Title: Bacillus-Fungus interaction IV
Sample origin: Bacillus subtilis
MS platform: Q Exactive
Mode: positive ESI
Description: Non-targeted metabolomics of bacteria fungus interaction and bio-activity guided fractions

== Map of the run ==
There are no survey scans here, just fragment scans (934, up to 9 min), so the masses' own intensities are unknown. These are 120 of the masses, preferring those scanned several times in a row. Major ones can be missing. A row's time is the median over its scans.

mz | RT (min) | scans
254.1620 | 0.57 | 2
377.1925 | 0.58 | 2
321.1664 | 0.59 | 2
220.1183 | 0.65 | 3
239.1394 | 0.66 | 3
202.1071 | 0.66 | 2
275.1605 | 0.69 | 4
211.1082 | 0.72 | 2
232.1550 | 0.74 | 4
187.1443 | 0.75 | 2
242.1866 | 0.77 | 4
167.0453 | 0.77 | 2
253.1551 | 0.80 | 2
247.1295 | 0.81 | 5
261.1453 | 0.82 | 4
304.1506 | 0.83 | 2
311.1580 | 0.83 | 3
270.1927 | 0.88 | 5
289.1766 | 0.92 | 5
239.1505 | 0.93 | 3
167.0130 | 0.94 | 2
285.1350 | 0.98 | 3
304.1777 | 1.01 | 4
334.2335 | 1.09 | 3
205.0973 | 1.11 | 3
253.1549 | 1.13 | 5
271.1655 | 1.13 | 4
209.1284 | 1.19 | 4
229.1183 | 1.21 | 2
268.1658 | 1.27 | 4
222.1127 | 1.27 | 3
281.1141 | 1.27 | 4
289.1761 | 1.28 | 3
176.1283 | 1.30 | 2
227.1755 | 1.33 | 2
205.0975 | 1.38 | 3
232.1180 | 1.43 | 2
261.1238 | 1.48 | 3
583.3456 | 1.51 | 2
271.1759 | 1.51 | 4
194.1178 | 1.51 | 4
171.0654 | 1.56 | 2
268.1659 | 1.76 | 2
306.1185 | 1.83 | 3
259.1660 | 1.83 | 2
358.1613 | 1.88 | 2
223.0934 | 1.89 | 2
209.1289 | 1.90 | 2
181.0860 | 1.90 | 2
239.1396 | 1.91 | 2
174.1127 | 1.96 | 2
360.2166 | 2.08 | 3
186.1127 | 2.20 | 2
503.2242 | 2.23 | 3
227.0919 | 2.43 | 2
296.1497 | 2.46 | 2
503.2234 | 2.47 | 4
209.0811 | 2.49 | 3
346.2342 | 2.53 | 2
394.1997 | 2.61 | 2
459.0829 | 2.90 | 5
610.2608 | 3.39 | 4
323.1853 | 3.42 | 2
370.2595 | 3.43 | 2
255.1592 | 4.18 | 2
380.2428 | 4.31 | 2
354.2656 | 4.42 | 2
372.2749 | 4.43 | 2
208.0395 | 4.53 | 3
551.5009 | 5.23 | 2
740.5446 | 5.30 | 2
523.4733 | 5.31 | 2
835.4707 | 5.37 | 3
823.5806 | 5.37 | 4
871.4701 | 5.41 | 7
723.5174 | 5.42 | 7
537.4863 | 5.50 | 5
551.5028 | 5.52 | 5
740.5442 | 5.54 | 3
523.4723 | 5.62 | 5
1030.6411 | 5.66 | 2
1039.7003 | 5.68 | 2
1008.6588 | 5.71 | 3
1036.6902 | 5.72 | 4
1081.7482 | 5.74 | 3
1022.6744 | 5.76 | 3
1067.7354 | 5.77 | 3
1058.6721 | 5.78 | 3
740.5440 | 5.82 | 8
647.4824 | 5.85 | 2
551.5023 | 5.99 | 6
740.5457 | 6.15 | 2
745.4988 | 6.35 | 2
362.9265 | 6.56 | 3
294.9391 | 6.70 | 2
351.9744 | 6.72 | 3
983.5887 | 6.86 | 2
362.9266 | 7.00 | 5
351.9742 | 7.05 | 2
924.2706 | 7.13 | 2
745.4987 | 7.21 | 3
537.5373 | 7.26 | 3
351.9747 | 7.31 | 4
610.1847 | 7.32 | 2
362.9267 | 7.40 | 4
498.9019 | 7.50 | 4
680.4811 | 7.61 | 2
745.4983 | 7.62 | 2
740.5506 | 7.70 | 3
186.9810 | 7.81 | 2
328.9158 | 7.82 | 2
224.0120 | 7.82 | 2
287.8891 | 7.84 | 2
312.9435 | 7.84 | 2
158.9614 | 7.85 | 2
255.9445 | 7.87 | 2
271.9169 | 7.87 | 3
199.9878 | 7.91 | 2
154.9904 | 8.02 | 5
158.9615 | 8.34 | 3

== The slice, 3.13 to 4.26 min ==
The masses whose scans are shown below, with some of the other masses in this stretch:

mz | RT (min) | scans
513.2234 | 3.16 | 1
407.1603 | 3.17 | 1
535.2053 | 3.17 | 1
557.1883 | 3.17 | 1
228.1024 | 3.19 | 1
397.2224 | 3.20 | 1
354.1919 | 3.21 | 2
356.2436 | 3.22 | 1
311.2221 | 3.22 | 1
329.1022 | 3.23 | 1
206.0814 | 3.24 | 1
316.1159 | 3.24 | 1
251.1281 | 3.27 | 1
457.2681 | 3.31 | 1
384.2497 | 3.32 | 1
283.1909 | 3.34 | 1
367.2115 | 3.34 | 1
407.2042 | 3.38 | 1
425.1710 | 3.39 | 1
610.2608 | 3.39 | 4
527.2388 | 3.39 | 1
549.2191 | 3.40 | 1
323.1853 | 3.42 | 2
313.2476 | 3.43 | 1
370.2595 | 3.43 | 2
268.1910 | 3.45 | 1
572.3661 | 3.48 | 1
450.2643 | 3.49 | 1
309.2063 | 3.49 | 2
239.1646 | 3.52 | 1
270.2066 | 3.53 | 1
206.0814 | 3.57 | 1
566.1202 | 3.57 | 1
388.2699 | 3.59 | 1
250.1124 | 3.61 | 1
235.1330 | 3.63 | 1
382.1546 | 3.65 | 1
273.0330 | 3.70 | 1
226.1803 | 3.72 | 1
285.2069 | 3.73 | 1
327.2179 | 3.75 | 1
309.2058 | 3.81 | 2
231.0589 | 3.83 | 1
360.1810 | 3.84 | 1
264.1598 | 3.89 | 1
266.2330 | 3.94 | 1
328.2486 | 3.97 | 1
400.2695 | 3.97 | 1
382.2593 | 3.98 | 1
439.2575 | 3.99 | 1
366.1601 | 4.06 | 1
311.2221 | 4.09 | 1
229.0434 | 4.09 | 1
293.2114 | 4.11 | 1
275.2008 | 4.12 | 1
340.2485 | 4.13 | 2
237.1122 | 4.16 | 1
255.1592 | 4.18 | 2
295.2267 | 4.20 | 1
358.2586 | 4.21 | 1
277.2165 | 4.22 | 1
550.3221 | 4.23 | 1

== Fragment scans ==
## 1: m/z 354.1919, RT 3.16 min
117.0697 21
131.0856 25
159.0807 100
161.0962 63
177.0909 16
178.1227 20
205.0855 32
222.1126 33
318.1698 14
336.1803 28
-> C18H28NO6+; most likely C18H27NO6 as [M+H]+. No structure assigned.

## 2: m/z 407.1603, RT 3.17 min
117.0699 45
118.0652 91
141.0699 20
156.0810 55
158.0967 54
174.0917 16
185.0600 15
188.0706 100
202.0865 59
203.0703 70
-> Composition C23H23N2O5+; not identified further. Another ion of the same compound would help confirm this.

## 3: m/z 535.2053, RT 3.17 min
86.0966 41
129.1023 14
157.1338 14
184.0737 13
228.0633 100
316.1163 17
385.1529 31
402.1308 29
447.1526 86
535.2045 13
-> Low-mass fragments fit 157.1338 C8H17N2O+, 86.0966 C5H12N+.

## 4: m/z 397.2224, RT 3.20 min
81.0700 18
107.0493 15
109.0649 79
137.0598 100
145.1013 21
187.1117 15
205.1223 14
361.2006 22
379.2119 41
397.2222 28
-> Composition C21H33O7+; not identified further.

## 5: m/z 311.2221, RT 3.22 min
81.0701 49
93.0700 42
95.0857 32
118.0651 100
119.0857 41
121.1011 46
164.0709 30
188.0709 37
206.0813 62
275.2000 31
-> Precursor loses 2 H2O to 275.2000. Low-mass fragments fit 121.1011 C9H13+, 119.0857 C9H11+, 118.0651 C8H8N+, 93.0700 C7H9+, 81.0701 C6H9+.

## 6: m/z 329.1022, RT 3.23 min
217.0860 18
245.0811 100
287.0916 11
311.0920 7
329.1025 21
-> Fragments: 287.0916 C16H15O5+, 245.0811 C14H13O4+, 217.0860 C13H13O3+. C18H17O6+; most likely C18H16O6 as [M+H]+. No structure assigned.

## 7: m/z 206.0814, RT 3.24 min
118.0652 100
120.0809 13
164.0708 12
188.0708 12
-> Assigned ions: 164.0708 C9H10NO2+, 120.0809 C8H10N+, 118.0652 C8H8N+. Composition C11H12NO3+; not identified further.

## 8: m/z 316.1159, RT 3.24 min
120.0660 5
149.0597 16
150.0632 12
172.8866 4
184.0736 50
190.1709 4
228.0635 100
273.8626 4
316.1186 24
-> Precursor loses C5H8O4 to 184.0736. Candidate ion formulas, none certain: C10H23NO8P+ 0.47; C15H19NNaO5+ 0.09.

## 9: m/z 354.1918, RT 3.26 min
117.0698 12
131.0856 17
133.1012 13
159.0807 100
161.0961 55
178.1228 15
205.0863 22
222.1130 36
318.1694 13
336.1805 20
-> Assigned ions: 161.0961 C11H13O+, 159.0807 C11H11O+. C18H28NO6+; most likely C18H27NO6 as [M+H]+. No structure assigned.

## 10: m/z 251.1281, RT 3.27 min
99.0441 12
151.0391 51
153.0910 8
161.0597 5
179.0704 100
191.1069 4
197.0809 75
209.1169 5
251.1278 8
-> Peaks explained: 197.0809 C10H13O4+, 179.0704 C10H11O3+, 151.0391 C8H7O3+. C14H19O4+; most likely C14H18O4 as [M+H]+. No structure assigned.

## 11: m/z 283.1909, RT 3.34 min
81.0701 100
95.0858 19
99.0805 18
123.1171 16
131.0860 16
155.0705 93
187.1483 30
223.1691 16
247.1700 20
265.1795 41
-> Fragment formulas: 265.1795 C16H25O3+, 155.0705 C8H11O3+, 81.0701 C6H9+. Composition C16H27O4+; not identified further.

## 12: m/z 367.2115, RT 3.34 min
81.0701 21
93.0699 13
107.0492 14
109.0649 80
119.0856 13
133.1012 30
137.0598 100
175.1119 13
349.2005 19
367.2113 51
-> Composition C20H31O6+; not identified further.

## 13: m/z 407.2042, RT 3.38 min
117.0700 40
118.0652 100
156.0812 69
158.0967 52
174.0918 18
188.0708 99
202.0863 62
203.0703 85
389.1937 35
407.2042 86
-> Precursor loses H2O to 389.1937. Low-mass fragments fit 158.0967 C11H12N+, 156.0812 C11H10N+, 118.0652 C8H8N+, 117.0700 C9H9+.

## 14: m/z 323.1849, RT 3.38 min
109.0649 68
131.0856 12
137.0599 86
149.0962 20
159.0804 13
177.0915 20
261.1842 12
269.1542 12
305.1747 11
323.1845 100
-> Composition C18H27O5+; not identified further.

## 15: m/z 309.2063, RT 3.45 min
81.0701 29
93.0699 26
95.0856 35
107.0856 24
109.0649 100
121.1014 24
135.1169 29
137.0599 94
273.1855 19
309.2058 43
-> Composition C18H29O4+; not identified further.

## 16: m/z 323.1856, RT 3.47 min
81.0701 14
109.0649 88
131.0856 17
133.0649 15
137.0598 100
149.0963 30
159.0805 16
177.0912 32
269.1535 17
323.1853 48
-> Composition C18H27O5+; not identified further.

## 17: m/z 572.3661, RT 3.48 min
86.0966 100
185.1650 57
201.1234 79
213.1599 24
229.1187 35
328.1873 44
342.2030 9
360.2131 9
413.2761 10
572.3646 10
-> Assigned ions: 201.1234 C9H17N2O3+, 86.0966 C5H12N+. C27H50N5O8+; most likely C27H49N5O8 as [M+H]+. No structure assigned.

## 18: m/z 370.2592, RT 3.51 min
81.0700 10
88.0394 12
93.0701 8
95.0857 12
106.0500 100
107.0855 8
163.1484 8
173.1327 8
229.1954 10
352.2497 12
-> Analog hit: FA 18:2 amide of serine | [M+H]+ | delta +1.9793 | +O -CH2. That gives C20H35NO5 ([M+H]+). The formula is firmer than the structure.

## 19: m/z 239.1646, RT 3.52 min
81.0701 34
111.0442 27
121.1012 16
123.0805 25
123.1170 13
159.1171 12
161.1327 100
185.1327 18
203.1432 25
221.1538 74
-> C14H23O3+; most likely C14H22O3 as [M+H]+. No structure assigned.

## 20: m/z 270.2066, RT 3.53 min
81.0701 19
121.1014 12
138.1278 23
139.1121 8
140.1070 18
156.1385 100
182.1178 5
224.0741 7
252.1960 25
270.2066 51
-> C15H28NO3+; most likely C15H27NO3 as [M+H]+. No structure assigned.

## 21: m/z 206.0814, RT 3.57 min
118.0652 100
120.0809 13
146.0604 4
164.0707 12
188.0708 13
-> C11H12NO3+; most likely C11H11NO3 as [M+H]+. No structure assigned.
Possible structures (probability):
2-acetamido-3-phenylprop-2-enoic acid, CC(=O)NC(=Cc1ccccc1)C(=O)O as [M+H]+ (16%)
2-acetamido-3-hydroxy-3-phenylpropanoic acid, CC(=O)NC(C(=O)O)C(O)c1ccccc1 as [M+H-H2O]+ (4%)
3-acetamido-2-phenylprop-2-enoic acid, CC(=O)NC=C(C(=O)O)c1ccccc1 as [M+H]+ (3%)
something else (77%)

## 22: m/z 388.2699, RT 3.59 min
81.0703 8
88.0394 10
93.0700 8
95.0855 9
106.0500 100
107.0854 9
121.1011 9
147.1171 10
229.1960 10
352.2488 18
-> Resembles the [M+H]+ spectrum of FA 17:1 amide of serine (m/z 356.2795); the precursor differs by +O2. That gives C20H37NO6 ([M+H]+). The formula is firmer than the structure.

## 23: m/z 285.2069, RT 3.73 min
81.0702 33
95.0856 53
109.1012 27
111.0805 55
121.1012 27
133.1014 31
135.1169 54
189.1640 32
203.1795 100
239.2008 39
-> Best formula C16H28O4 as [M+H]+; not identified further.

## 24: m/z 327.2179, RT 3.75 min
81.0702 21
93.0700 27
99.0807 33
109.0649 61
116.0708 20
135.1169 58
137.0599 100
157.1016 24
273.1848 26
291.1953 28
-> C18H31O5+; most likely C18H30O5 as [M+H]+. No structure assigned.

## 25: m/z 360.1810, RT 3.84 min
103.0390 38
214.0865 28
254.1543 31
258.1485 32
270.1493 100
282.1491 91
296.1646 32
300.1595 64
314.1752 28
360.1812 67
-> C20H26NO5+; most likely C20H25NO5 as [M+H]+. No structure assigned.

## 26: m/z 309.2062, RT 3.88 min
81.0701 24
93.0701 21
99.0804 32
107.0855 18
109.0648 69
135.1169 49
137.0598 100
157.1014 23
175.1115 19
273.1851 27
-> Composition C18H29O4+; not identified further.

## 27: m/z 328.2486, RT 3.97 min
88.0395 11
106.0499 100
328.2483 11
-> C18H34NO4+; most likely C18H33NO4 as [M+H]+. No structure assigned.

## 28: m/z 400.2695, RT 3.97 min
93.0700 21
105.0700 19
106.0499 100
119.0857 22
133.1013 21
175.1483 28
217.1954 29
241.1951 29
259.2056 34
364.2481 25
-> Assigned ions: 259.2056 C18H27O+, 106.0499 C3H8NO3+. C21H38NO6+; most likely C21H37NO6 as [M+H]+. No structure assigned.

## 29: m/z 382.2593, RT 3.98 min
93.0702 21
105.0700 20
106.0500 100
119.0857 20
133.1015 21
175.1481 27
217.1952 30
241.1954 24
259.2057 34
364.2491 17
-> Appears at about the same time as scan 28, and together they fit one molecule, C21H37NO6, as [M+H]+ there and [M+H-H2O]+ here. That would make the ion C21H36NO5+.

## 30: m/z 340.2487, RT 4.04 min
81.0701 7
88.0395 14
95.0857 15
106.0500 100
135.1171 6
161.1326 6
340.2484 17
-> Peaks explained: 106.0500 C3H8NO3+, 95.0857 C7H11+. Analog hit: FA 18:2 amide of serine | [M+H]+ | delta -28.0313 | -C2H4. Likely C19H33NO4, observed as [M+H]+. Probably C2H4 fewer (chain two carbons shorter); the site is not known.

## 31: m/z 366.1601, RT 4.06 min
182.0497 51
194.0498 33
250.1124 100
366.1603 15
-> C16H24N5O3S+; most likely C16H23N5O3S as [M+H]+. No structure assigned.
Possible structures for C16H23N5O3S [M+H]+ (probability):
CSc1nc(NCC=C(C)C)c2ncn(C3CC(O)C(CO)O3)c2n1 (in silico) (19%)
something else (81%)

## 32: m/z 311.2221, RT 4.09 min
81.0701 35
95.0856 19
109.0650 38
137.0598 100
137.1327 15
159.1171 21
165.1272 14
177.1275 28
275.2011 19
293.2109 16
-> Fragment formulas: 137.0598 C8H9O2+, 109.0650 C7H9O+. Composition C18H31O4+; not identified further.

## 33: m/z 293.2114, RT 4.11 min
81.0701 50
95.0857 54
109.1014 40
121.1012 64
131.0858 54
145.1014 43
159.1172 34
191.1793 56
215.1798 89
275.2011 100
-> Assigned product ions: 275.2011 C18H27O2+, 215.1798 C16H23+, 191.1793 C14H23+, 131.0858 C10H11+, 121.1012 C9H13+, 95.0857 C7H11+. Composition C18H29O3+; not identified further.

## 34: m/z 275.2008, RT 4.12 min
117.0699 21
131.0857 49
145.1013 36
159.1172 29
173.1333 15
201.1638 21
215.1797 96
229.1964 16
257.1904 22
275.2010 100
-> Composition C18H27O2+; not identified further.

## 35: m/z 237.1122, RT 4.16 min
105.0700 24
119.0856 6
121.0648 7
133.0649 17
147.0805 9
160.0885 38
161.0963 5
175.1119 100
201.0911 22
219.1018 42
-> Fragment formulas: 219.1018 C13H15O3+, 175.1119 C12H15O+. C13H17O4+; most likely C13H16O4 as [M+H]+. No structure assigned.

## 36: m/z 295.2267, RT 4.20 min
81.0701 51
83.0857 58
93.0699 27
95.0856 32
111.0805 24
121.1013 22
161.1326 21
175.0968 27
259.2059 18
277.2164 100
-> Fragment formulas: 277.2164 C18H29O2+, 111.0805 C7H11O+, 95.0856 C7H11+, 93.0699 C7H9+, 83.0857 C6H11+, 81.0701 C6H9+. Composition C18H31O3+; not identified further.

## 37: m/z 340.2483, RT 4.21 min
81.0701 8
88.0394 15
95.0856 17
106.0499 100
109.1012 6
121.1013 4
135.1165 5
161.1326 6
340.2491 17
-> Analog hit: FA 18:2 amide of serine | [M+H]+ | delta -28.0313 | -C2H4. Ion C19H34NO4+, neutral C19H33NO4. Reads as C2H4 fewer (chain two carbons shorter).

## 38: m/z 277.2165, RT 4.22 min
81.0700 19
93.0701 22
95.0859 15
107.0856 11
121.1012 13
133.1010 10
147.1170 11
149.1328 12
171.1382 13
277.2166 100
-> Composition C18H29O2+; not identified further.

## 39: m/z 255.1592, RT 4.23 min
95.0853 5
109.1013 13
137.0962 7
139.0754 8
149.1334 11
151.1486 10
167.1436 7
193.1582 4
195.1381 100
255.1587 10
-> C14H23O4+; most likely C14H22O4 as [M+H]+. No structure assigned.

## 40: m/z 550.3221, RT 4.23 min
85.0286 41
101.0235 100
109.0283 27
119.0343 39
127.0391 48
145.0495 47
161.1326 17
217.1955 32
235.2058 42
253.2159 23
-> C26H48NO11+; most likely C26H44O11 as [M+NH4]+. No structure assigned.

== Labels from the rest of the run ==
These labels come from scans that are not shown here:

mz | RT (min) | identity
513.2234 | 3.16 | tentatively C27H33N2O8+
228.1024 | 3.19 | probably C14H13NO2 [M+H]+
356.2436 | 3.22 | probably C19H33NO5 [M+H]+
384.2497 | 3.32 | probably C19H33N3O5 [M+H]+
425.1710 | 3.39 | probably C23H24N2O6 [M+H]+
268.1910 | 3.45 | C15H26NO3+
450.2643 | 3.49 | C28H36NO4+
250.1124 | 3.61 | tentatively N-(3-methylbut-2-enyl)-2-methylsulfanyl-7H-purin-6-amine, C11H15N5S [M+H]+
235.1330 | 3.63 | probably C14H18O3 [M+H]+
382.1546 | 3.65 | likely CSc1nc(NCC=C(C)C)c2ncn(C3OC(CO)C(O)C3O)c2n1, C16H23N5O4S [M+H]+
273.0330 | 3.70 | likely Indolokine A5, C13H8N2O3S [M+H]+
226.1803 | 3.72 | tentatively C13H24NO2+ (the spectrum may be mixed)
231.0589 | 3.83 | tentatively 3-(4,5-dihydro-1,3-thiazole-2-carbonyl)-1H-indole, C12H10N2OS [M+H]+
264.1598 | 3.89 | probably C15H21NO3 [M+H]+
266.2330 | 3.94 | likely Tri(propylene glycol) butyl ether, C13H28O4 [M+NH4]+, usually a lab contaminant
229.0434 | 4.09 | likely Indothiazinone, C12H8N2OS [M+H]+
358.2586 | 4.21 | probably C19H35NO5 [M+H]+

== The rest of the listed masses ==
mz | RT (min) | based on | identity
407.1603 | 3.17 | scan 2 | probably C23H23N2O5+
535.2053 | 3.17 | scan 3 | no label
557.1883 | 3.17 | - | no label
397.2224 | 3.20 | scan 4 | C21H33O7+
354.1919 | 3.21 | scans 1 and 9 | probably C18H27NO6 [M+H]+
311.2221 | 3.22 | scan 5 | no label
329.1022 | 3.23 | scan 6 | probably C18H16O6 [M+H]+
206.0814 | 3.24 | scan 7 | C11H12NO3+
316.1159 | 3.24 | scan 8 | no label
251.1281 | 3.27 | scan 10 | probably C14H18O4 [M+H]+
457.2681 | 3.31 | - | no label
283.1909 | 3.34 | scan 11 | C16H27O4+
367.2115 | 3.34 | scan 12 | C20H31O6+
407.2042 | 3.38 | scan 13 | no label
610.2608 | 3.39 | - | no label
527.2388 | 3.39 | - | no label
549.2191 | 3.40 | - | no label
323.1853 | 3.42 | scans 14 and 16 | C18H27O5+
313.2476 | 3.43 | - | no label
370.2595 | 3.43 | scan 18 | probably C20H35NO5 [M+H]+
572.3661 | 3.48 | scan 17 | probably C27H49N5O8 [M+H]+
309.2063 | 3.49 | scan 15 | C18H29O4+
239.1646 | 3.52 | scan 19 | probably C14H22O3 [M+H]+
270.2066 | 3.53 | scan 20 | probably C15H27NO3 [M+H]+
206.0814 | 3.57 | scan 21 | probably C11H11NO3 [M+H]+
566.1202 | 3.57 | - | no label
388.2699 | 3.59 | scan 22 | probably C20H37NO6 [M+H]+
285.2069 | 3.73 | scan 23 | probably C16H28O4 [M+H]+
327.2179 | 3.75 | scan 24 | probably C18H30O5 [M+H]+
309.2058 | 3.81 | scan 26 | C18H29O4+
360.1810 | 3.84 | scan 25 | probably C20H25NO5 [M+H]+
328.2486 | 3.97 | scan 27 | probably C18H33NO4 [M+H]+
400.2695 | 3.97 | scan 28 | probably C21H37NO6 [M+H]+
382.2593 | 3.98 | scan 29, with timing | probably [M+H-H2O]+ of the molecule that gives 400.2695 (C21H37NO6)
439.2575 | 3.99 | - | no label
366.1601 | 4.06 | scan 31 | probably C16H23N5O3S [M+H]+
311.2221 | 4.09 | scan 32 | C18H31O4+
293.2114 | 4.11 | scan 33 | C18H29O3+
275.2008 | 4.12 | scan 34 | C18H27O2+
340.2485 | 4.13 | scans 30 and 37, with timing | probably [M+H-H2O]+ of the molecule that gives 358.2586 (C19H35NO5)
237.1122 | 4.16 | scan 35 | probably C13H16O4 [M+H]+
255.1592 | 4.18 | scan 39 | probably C14H22O4 [M+H]+
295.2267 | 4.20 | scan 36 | C18H31O3+
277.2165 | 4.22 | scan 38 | C18H29O2+
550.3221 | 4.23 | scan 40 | probably C26H44O11 [M+NH4]+

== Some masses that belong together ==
- At 3.97 min, 2 masses probably come from one molecule, C21H37NO6: 400.2695 [M+H]+ and 382.2593 [M+H-H2O]+.
- At 4.21 min, 2 masses probably come from one molecule, C19H35NO5: 358.2586 [M+H]+ and 340.2485 [M+H-H2O]+.